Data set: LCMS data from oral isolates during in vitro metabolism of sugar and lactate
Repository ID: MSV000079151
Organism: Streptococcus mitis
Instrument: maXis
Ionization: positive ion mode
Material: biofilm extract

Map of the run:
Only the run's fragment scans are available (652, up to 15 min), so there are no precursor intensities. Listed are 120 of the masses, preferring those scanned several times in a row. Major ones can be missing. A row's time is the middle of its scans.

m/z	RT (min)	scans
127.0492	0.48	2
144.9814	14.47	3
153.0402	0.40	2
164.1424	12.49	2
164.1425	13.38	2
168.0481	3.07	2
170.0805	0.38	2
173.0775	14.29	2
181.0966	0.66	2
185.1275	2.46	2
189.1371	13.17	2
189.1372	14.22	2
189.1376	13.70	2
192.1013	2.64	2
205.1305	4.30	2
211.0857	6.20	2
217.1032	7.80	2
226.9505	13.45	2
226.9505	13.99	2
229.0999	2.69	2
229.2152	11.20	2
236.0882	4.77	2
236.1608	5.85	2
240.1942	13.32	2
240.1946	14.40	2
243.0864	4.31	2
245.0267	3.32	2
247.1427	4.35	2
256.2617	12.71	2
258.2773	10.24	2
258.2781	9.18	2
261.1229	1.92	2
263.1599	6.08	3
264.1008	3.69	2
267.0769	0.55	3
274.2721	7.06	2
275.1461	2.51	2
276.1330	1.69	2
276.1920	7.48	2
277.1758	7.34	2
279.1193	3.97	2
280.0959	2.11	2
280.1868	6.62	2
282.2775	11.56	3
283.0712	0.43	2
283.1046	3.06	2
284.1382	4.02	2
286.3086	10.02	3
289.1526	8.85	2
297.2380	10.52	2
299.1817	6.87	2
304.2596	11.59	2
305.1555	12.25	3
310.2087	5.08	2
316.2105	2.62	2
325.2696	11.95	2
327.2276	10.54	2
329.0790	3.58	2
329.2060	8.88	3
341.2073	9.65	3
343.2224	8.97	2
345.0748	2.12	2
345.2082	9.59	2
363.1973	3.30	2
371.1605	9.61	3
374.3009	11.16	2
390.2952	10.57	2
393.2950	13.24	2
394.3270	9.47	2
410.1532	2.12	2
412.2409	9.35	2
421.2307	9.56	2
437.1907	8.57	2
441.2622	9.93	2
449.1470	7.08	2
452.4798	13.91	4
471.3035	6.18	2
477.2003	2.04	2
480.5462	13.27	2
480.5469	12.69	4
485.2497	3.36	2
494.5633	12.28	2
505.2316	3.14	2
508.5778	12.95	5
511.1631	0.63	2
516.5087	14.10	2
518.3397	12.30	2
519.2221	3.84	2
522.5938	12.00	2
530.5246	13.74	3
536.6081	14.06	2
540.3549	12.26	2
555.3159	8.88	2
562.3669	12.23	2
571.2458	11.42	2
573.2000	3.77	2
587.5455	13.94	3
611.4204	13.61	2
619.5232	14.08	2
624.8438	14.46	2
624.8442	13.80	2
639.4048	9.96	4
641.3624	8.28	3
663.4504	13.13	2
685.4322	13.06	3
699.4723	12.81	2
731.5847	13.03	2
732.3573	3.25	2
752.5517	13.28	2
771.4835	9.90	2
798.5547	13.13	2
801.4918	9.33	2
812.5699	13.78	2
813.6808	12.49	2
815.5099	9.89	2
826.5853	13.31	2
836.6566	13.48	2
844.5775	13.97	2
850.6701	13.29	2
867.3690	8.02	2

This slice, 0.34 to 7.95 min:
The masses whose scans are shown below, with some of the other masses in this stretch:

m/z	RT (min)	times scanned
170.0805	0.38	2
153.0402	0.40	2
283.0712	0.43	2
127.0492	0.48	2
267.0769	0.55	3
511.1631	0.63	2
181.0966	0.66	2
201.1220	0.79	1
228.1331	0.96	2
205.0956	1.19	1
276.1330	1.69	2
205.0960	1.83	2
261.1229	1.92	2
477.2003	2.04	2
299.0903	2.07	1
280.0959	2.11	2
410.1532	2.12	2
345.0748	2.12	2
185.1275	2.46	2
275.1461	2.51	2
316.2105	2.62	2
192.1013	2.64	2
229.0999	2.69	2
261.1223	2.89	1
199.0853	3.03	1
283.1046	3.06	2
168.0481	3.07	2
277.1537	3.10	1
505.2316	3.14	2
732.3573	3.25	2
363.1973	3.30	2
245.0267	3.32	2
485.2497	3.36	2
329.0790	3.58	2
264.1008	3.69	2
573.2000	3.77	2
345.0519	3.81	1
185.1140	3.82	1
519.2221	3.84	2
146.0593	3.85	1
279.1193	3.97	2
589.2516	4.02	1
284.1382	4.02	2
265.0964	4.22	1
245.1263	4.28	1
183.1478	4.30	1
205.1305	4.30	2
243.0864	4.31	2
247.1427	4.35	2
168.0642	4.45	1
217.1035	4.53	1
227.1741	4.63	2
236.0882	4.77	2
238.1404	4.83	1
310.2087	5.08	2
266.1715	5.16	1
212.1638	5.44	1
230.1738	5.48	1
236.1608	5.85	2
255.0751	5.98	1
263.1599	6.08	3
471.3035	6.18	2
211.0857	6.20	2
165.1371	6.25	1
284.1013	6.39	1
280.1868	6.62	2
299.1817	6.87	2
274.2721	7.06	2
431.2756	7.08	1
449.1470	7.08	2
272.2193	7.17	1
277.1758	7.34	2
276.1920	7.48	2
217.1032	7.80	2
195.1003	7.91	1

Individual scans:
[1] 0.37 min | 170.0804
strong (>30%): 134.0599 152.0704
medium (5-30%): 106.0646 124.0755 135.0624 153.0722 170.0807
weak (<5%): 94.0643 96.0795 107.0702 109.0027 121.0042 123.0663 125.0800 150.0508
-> Likely formula C8H11NO3 ([M+H]+, ion C8H12NO3+).
Ranked candidates for C8H11NO3 [M+H]+:
  pyridoxine, Cc1ncc(CO)c(CO)c1O: 15%
  other: 85%
Peak assignments:
  170.0807 C8H12NO3+ (precursor)
  152.0704 C8H10NO2+ (loss of H2O)
  134.0599 C8H8NO+ (loss of 2 H2O)
  124.0755 C7H10NO+ (loss of CH2O2)
  106.0646 C7H8N+ (loss of CH2O2 + H2O)

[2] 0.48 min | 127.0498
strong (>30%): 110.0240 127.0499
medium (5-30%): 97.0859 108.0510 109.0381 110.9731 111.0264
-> Likely formula C5H6N2O2 ([M+H]+, ion C5H7N2O2+).
Ranked candidates for C5H6N2O2 [M+H]+:
  Thymine, Cc1cnc(O)nc1O: 22%
  6-methyl-1H-pyrimidine-2,4-dione, Cc1cc(=O)[nH]c(=O)[nH]1: 14%
  2-amino-6-methyl-1,3-oxazin-4-one, Cc1cc(=O)nc(N)o1: 3%
  other: 61%
Peak assignments:
  127.0499 C5H7N2O2+ (precursor)
  110.0240 C5H4NO2+ (loss of NH3)
  109.0381 C5H5N2O+ (loss of H2O)

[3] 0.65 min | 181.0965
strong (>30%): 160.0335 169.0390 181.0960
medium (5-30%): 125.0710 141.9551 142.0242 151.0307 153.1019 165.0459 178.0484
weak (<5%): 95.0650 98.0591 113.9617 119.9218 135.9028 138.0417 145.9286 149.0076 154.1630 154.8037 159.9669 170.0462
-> Tentative composition C9H13N2O2+. A better scan would help confirm this.

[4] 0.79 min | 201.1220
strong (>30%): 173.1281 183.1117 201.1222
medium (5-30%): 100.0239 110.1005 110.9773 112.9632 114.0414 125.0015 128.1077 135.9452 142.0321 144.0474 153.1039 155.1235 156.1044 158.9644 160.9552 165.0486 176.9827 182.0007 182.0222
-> Tentative composition C9H17N2O3+. A better scan would help confirm this.

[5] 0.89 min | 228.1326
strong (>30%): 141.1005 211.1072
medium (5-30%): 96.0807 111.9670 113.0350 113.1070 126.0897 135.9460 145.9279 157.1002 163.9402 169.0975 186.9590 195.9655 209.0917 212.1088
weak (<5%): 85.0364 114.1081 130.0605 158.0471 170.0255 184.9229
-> Likely formula C10H17N3O3 ([M+H]+, ion C10H18N3O3+). Likely class: Carboxylic acids and derivatives. A better scan would help confirm this.
Ranked candidates for C10H17N3O3 [M+H]+:
  CC(C)CC1NC(=O)C(CC(N)=O)NC1=O: 18%
  Cordycedipeptide A, CCC(C)C1NC(=O)C(CC(N)=O)NC1=O: 7%
  other: 75%
Peak assignments:
  211.1072 C10H15N2O3+ (loss of NH3)
  169.0975 C8H13N2O2+ (loss of C2H5NO)
  141.1005 C7H13N2O+ (loss of C3H5NO2)
  130.0605 C4H8N3O2+ (loss of C6H10O)
  126.0897 C7H12NO+
  113.1070 C6H13N2+
  113.0350 C4H5N2O2+
  96.0807 C6H10N+

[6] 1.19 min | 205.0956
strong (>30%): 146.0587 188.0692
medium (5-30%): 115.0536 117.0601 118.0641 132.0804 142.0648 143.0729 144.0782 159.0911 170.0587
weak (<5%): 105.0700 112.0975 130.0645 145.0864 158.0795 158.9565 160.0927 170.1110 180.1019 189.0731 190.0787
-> Formula C11H12N2O2, ion [M+H]+. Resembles Tryptophan (c1[nH]c2ccccc2c1CC(N)C(=O)O) but not peak for peak; possibly an isomer. (Indoles and derivatives).
Peak assignments:
  188.0692 C11H10NO2+ (loss of NH3)
  170.0587 C11H8NO+ (loss of H2O + NH3)
  159.0911 C10H11N2+ (loss of CH2O2)
  146.0587 C9H8NO+ (loss of C2H5NO)
  142.0648 C10H8N+ (loss of CH5NO2)
  132.0804 C9H10N+ (loss of C2H3NO2)
  130.0645 C9H8N+ (loss of C2H5NO2)
  118.0641 C8H8N+ (loss of C3H5NO2)
  115.0536 C9H7+ (loss of C2H6N2O2)

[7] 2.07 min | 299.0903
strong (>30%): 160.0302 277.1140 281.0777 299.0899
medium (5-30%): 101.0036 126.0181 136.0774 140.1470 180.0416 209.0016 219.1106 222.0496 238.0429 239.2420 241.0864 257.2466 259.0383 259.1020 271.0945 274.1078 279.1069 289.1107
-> Tentative composition C17H15O5+. A better scan would help confirm this. Some main peaks are unassigned, so the spectrum may be mixed.

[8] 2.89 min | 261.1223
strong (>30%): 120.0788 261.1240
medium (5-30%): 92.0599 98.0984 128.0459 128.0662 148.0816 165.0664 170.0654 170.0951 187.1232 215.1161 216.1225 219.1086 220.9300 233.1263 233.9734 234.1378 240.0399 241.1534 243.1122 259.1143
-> Tentative composition C14H17N2O3+. A better scan would help confirm this.

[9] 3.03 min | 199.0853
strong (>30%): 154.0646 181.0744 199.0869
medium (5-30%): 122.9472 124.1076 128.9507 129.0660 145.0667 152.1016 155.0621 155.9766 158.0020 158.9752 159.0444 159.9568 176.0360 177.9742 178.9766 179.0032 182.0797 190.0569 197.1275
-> Likely formula C12H10N2O ([M+H]+, ion C12H11N2O+). A better scan would help confirm this.
Ranked candidates for C12H10N2O [M+H]+:
  OCc1nccc2c1[nH]c1ccccc12: 15%
  9H-pyrido[3,4-b]indol-3-ylmethanol, OCc1cc2c(cn1)[nH]c1ccccc12: 6%
  other: 79%
Peak assignments:
  199.0869 C12H11N2O+ (precursor)
  181.0744 C12H9N2+ (loss of H2O)
  154.0646 C11H8N+ (loss of CH3NO)

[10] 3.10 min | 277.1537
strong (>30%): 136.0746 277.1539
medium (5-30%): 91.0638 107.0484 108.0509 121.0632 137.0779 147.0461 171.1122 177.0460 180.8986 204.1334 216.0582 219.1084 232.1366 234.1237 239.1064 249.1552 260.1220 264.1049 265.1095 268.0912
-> Tentative composition C15H21N2O3+.

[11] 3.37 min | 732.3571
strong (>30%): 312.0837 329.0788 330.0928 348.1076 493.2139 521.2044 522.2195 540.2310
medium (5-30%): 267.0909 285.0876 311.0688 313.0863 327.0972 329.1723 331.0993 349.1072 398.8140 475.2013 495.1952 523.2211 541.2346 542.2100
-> Candidate ion formulas, none certain: C45H50NO8+ 0.09.

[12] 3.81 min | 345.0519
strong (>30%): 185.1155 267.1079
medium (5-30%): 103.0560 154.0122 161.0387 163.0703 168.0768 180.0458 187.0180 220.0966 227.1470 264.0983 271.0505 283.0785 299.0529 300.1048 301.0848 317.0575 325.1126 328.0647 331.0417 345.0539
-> Precursor loses CO to 317.0575, C2H2O3 to 271.0505.

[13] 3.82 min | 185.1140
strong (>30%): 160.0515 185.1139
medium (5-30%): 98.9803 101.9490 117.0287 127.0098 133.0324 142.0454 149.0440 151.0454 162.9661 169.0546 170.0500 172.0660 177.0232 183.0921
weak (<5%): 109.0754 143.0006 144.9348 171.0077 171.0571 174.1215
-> No confident match or formula.

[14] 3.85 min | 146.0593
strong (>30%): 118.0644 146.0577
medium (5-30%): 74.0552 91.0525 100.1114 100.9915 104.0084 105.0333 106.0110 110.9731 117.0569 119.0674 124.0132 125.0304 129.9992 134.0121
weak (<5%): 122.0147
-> Candidate ion formulas, none certain: C9H8NO+ 0.75. Assuming C9H8NO+: fragments: 118.0644 C8H8N+, 105.0333 C7H5O+, 91.0525 C7H7+. Precursor loses CO to 118.0644.

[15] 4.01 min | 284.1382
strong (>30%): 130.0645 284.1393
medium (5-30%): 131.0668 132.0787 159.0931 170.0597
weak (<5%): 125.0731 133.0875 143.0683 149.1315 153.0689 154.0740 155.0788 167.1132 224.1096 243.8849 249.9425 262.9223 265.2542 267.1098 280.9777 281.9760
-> Tentative: cyclo(L-Trp-L-Pro) (C16H17N3O2, [M+H]+), O=C1NC(Cc2c[nH]c3ccccc23)C(=O)N2CCCC12, or a close isomer. Compound class: Organic acids and derivatives > Carboxylic acids and derivatives.
Peak assignments:
  284.1393 C16H18N3O2+ (precursor)
  267.1098 C16H15N2O2+ (loss of NH3)
  170.0597 C11H8NO+
  159.0931 C10H11N2+
  153.0689 C12H9+
  132.0787 C9H10N+
  130.0645 C9H8N+

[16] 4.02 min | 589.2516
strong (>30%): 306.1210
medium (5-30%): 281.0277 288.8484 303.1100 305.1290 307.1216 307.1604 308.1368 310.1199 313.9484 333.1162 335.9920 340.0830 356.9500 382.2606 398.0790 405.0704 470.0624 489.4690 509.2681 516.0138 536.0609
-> Comes out with scan 15, and together they fit one molecule, C16H17N3O2, as [M+H]+ there and [2M+Na]+ here. [2M+Na]+ of C16H17N3O2; a weak lead is cyclo(L-Trp-L-Pro), O=C1NC(Cc2c[nH]c3ccccc23)C(=O)N2CCCC12 or something close to it. Another ion of the same compound would help confirm this.
Peak assignments:
  398.0790 C25H13NNaO3+

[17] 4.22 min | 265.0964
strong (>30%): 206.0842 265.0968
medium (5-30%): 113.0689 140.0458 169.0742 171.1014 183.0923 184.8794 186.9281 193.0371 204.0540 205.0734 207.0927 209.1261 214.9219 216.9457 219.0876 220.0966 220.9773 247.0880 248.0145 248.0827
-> Tentatively Perlolyrine, OCc1ccc(-c2nccc3c2[nH]c2ccccc23)o1 (C16H12N2O2, [M+H]+). A better scan would help confirm this.
Ranked candidates for C16H12N2O2 [M+H]+:
  Perlolyrine, OCc1ccc(-c2nccc3c2[nH]c2ccccc23)o1: 69%
  other: 31%
Peak assignments:
  265.0968 C16H13N2O2+ (precursor)
  247.0880 C16H11N2O+ (loss of H2O)
  207.0927 C14H11N2+ (loss of C2H2O2)
  205.0734 C14H9N2+ (loss of C2H4O2)
  183.0923 C12H11N2+ (loss of C4H2O2)
  169.0742 C11H9N2+ (loss of C5H4O2)

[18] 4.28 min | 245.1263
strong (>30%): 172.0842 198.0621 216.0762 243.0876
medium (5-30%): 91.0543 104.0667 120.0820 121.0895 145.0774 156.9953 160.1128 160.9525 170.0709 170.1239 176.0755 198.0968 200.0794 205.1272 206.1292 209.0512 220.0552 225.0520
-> Tentative composition C14H17N2O2+. A better scan would help confirm this. Some main peaks are unassigned, so the spectrum may be mixed.

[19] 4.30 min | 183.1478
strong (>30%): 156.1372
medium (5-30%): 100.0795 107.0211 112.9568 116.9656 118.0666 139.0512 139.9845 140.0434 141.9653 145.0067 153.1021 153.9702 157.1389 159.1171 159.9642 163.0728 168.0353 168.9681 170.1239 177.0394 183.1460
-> Likely formula C10H18N2O ([M+H]+, ion C10H19N2O+). A better scan would help confirm this.
Peak assignments:
  156.1372 C9H18NO+ (loss of HCN)
  153.1021 C8H13N2O+ (loss of C2H6)

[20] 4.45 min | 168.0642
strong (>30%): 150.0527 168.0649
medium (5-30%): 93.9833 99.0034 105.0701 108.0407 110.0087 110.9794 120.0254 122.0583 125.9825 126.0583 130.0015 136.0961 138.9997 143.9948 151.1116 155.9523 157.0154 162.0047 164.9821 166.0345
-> Tentative composition C8H10NO3+. A better scan would help confirm this.

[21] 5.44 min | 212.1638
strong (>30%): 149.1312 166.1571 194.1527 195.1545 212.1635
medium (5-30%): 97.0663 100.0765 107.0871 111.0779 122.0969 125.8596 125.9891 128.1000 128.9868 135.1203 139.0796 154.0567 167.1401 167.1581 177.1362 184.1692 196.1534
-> Tentative composition C12H22NO2+.

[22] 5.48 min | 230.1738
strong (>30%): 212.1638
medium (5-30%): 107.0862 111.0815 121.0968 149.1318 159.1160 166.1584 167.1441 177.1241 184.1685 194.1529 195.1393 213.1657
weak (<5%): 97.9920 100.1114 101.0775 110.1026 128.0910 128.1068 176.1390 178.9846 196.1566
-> The ion is C12H24NO3+. A better scan would help confirm this.
Peak assignments:
  212.1638 C12H22NO2+ (loss of H2O)
  195.1393 C12H19O2+ (loss of H2O + NH3)
  194.1529 C12H20NO+ (loss of 2 H2O)
  184.1685 C11H22NO+ (loss of CH2O2)
  167.1441 C11H19O+ (loss of CH5NO2)
  166.1584 C11H20N+ (loss of CH2O2 + H2O)
  159.1160 C12H15+
  149.1318 C11H17+
  111.0815 C7H11O+
  107.0862 C8H11+

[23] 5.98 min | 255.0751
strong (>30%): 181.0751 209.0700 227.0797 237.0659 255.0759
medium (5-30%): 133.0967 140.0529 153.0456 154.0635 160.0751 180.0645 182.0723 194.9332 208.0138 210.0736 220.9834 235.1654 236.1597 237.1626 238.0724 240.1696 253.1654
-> Likely formula C14H10N2O3 ([M+H]+, ion C14H11N2O3+).
Ranked candidates for C14H10N2O3 [M+H]+:
  O=C(O)c1cc2c([nH]c3ccccc32)c(C=CO)n1 (in silico): 8%
  9H-Pyrido(3,4-b)indole-3-carboxylic acid, 1-acetyl-, CC(=O)c1nc(C(=O)O)cc2c1[nH]c1ccccc12: 5%
  other: 87%
Peak assignments:
  255.0759 C14H11N2O3+ (precursor)
  237.0659 C14H9N2O2+ (loss of H2O)
  227.0797 C13H11N2O2+ (loss of CO)
  209.0700 C13H9N2O+ (loss of CH2O2)
  181.0751 C12H9N2+ (loss of C2H2O3)
  154.0635 C11H8N+

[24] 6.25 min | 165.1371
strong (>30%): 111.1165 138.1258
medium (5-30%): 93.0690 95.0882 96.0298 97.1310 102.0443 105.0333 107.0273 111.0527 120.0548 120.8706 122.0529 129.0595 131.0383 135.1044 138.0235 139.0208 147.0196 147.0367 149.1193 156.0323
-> Precursor loses HCN to 138.1258. Low-mass fragments fit 111.1165 C8H15+.

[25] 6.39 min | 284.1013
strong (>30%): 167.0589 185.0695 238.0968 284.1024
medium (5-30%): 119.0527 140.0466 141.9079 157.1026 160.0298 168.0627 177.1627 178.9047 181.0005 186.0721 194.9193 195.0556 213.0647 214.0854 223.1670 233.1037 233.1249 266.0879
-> Likely formula C15H13N3O3 ([M+H]+, ion C15H14N3O3+).
Ranked candidates for C15H13N3O3 [M+H]+:
  2-(9H-pyrido[3,4-b]indole-3-carbonylamino)propanoic acid, CC(NC(=O)c1cc2c(cn1)[nH]c1ccccc12)C(=O)O: 43%
  methyl 2-(9H-pyrido[3,4-b]indole-3-carbonylamino)acetate, COC(=O)CNC(=O)c1cc2c(cn1)[nH]c1ccccc12: 14%
  other: 43%
Peak assignments:
  284.1024 C15H14N3O3+ (precursor)
  238.0968 C14H12N3O+ (loss of CH2O2)
  214.0854 C13H12NO2+ (loss of C2H2N2O)
  213.0647 C12H9N2O2+ (loss of C3H5NO)
  195.0556 C12H7N2O+ (loss of C3H7NO2)
  185.0695 C11H9N2O+ (loss of C4H5NO2)
  167.0589 C11H7N2+
  157.1026 C12H13+

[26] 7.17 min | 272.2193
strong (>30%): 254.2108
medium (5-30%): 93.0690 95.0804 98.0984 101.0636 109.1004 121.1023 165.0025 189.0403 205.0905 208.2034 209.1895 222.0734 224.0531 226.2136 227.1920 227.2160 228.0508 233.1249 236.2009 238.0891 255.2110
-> Precursor loses CH2O2 to 226.2136.

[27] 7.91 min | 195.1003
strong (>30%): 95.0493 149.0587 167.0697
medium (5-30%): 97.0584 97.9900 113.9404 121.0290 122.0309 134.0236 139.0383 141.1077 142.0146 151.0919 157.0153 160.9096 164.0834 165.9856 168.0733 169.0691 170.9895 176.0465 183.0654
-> Likely formula C11H14O3 ([M+H]+, ion C11H15O3+). A better scan would help confirm this.
Ranked candidates for C11H14O3 [M+H]+:
  Butyl paraben, CCCCOC(=O)c1ccc(O)cc1: 15%
  Ethyl 4-ethoxybenzoate, CCOC(=O)c1ccc(OCC)cc1: 10%
  other: 75%
Peak assignments:
  167.0697 C9H11O3+ (loss of C2H4)
  149.0587 C9H9O2+ (loss of C2H6O)
  139.0383 C7H7O3+ (loss of C4H8)
  121.0290 C7H5O2+ (loss of C4H10O)
  95.0493 C6H7O+

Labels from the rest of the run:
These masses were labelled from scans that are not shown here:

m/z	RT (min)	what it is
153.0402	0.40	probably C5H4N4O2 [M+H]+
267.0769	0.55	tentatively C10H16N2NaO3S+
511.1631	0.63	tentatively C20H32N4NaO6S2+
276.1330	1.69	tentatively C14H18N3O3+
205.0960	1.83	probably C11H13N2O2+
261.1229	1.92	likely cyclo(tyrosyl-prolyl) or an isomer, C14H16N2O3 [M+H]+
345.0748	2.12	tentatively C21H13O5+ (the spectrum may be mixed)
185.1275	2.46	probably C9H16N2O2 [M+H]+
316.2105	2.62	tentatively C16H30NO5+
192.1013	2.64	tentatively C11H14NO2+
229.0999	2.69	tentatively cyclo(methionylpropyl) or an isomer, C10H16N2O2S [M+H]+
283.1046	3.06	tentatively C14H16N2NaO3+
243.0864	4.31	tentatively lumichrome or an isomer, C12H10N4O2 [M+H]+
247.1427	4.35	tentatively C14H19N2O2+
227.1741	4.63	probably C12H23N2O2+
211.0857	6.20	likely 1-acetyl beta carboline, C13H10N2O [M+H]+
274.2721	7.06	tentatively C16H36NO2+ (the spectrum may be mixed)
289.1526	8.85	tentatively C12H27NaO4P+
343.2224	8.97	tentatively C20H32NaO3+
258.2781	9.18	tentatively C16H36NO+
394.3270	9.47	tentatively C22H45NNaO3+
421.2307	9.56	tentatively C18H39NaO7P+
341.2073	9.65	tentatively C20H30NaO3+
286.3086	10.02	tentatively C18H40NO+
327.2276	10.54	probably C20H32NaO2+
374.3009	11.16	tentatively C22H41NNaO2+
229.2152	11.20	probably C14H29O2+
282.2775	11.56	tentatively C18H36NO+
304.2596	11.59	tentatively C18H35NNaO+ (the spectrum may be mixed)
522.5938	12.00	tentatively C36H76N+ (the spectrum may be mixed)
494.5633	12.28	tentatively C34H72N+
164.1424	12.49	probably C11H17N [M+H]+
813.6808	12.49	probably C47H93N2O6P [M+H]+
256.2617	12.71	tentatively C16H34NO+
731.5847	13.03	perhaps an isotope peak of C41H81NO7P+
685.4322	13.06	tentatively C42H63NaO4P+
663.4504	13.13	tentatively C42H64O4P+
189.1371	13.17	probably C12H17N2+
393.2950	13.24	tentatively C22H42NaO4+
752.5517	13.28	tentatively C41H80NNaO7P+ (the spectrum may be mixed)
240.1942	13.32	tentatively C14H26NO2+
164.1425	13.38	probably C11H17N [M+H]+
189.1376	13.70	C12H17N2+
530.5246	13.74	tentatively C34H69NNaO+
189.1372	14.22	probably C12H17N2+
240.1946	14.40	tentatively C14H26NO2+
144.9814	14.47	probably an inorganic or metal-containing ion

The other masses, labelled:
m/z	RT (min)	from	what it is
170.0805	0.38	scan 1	probably C8H11NO3 [M+H]+
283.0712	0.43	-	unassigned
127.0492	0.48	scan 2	probably C5H6N2O2 [M+H]+
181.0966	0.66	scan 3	tentatively C9H13N2O2+
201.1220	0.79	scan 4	tentatively C9H17N2O3+
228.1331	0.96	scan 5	probably C10H17N3O3 [M+H]+
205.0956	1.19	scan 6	tentatively Tryptophan or an isomer, C11H12N2O2 [M+H]+
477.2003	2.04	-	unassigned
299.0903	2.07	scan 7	tentatively C17H15O5+ (the spectrum may be mixed)
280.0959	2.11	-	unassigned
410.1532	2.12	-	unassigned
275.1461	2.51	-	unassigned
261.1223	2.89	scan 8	tentatively C14H17N2O3+
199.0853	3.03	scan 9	probably C12H10N2O [M+H]+
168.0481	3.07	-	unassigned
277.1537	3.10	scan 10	tentatively C15H21N2O3+
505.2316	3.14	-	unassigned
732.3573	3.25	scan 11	unassigned
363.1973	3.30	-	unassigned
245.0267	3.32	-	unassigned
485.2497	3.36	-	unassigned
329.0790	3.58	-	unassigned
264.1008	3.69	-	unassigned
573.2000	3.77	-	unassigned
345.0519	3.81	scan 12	unassigned
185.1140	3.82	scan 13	unassigned
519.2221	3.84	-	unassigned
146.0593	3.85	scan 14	unassigned
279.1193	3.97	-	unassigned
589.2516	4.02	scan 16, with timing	probably [2M+Na]+ of the molecule that gives 284.1382 (tentatively cyclo(L-Trp-L-Pro) or an isomer)
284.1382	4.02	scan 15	tentatively cyclo(L-Trp-L-Pro) or an isomer, C16H17N3O2 [M+H]+
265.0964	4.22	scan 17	tentatively Perlolyrine, C16H12N2O2 [M+H]+
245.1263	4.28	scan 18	tentatively C14H17N2O2+ (the spectrum may be mixed)
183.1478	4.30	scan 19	probably C10H18N2O [M+H]+
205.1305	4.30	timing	probably [M+Na]+ of the molecule that gives 183.1478 (C10H18N2O)
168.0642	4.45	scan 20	tentatively C8H10NO3+
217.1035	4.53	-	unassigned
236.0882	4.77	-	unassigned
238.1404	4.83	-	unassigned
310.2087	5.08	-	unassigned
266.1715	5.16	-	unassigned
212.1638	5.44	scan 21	tentatively C12H22NO2+
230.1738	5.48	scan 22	probably C12H24NO3+
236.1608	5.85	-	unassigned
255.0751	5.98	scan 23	probably C14H10N2O3 [M+H]+
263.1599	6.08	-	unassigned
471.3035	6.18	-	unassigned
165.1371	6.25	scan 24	unassigned
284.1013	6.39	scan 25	probably C15H13N3O3 [M+H]+
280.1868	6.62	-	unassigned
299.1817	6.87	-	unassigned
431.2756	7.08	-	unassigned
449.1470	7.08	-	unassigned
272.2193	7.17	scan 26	unassigned
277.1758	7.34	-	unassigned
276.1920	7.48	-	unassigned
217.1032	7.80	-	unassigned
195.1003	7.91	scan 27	probably C11H14O3 [M+H]+
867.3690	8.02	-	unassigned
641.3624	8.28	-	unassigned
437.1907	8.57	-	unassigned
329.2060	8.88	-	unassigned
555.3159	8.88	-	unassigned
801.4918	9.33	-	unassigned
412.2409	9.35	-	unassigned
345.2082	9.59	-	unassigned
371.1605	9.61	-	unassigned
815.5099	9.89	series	likely a PEG-type polymer or detergent, one of a series 44.026 Da apart in neutral mass
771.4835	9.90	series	likely a PEG-type polymer or detergent, one of a series 44.026 Da apart in neutral mass
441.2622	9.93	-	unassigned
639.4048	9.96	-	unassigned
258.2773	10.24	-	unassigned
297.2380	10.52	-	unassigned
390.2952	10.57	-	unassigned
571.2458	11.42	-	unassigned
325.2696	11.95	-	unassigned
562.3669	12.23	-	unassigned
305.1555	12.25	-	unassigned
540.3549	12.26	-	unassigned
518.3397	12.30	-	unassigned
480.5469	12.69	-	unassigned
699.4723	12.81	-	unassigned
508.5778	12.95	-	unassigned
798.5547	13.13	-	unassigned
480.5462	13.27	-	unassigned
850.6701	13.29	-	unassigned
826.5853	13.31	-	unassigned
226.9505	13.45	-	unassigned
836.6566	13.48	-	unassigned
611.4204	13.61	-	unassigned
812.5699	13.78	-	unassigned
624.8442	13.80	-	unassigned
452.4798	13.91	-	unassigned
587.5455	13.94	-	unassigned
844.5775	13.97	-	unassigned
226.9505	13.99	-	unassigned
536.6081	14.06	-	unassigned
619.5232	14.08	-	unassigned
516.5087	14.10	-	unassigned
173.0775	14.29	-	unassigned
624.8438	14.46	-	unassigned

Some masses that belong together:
- At 4.02 min, 2 masses probably come from one molecule, tentatively cyclo(L-Trp-L-Pro) or an isomer (C16H17N3O2): 284.1382 [M+H]+ and 589.2516 [2M+Na]+.
- At 4.30 min, 2 masses probably come from one molecule, C10H18N2O: 183.1478 [M+H]+ and 205.1305 [M+Na]+.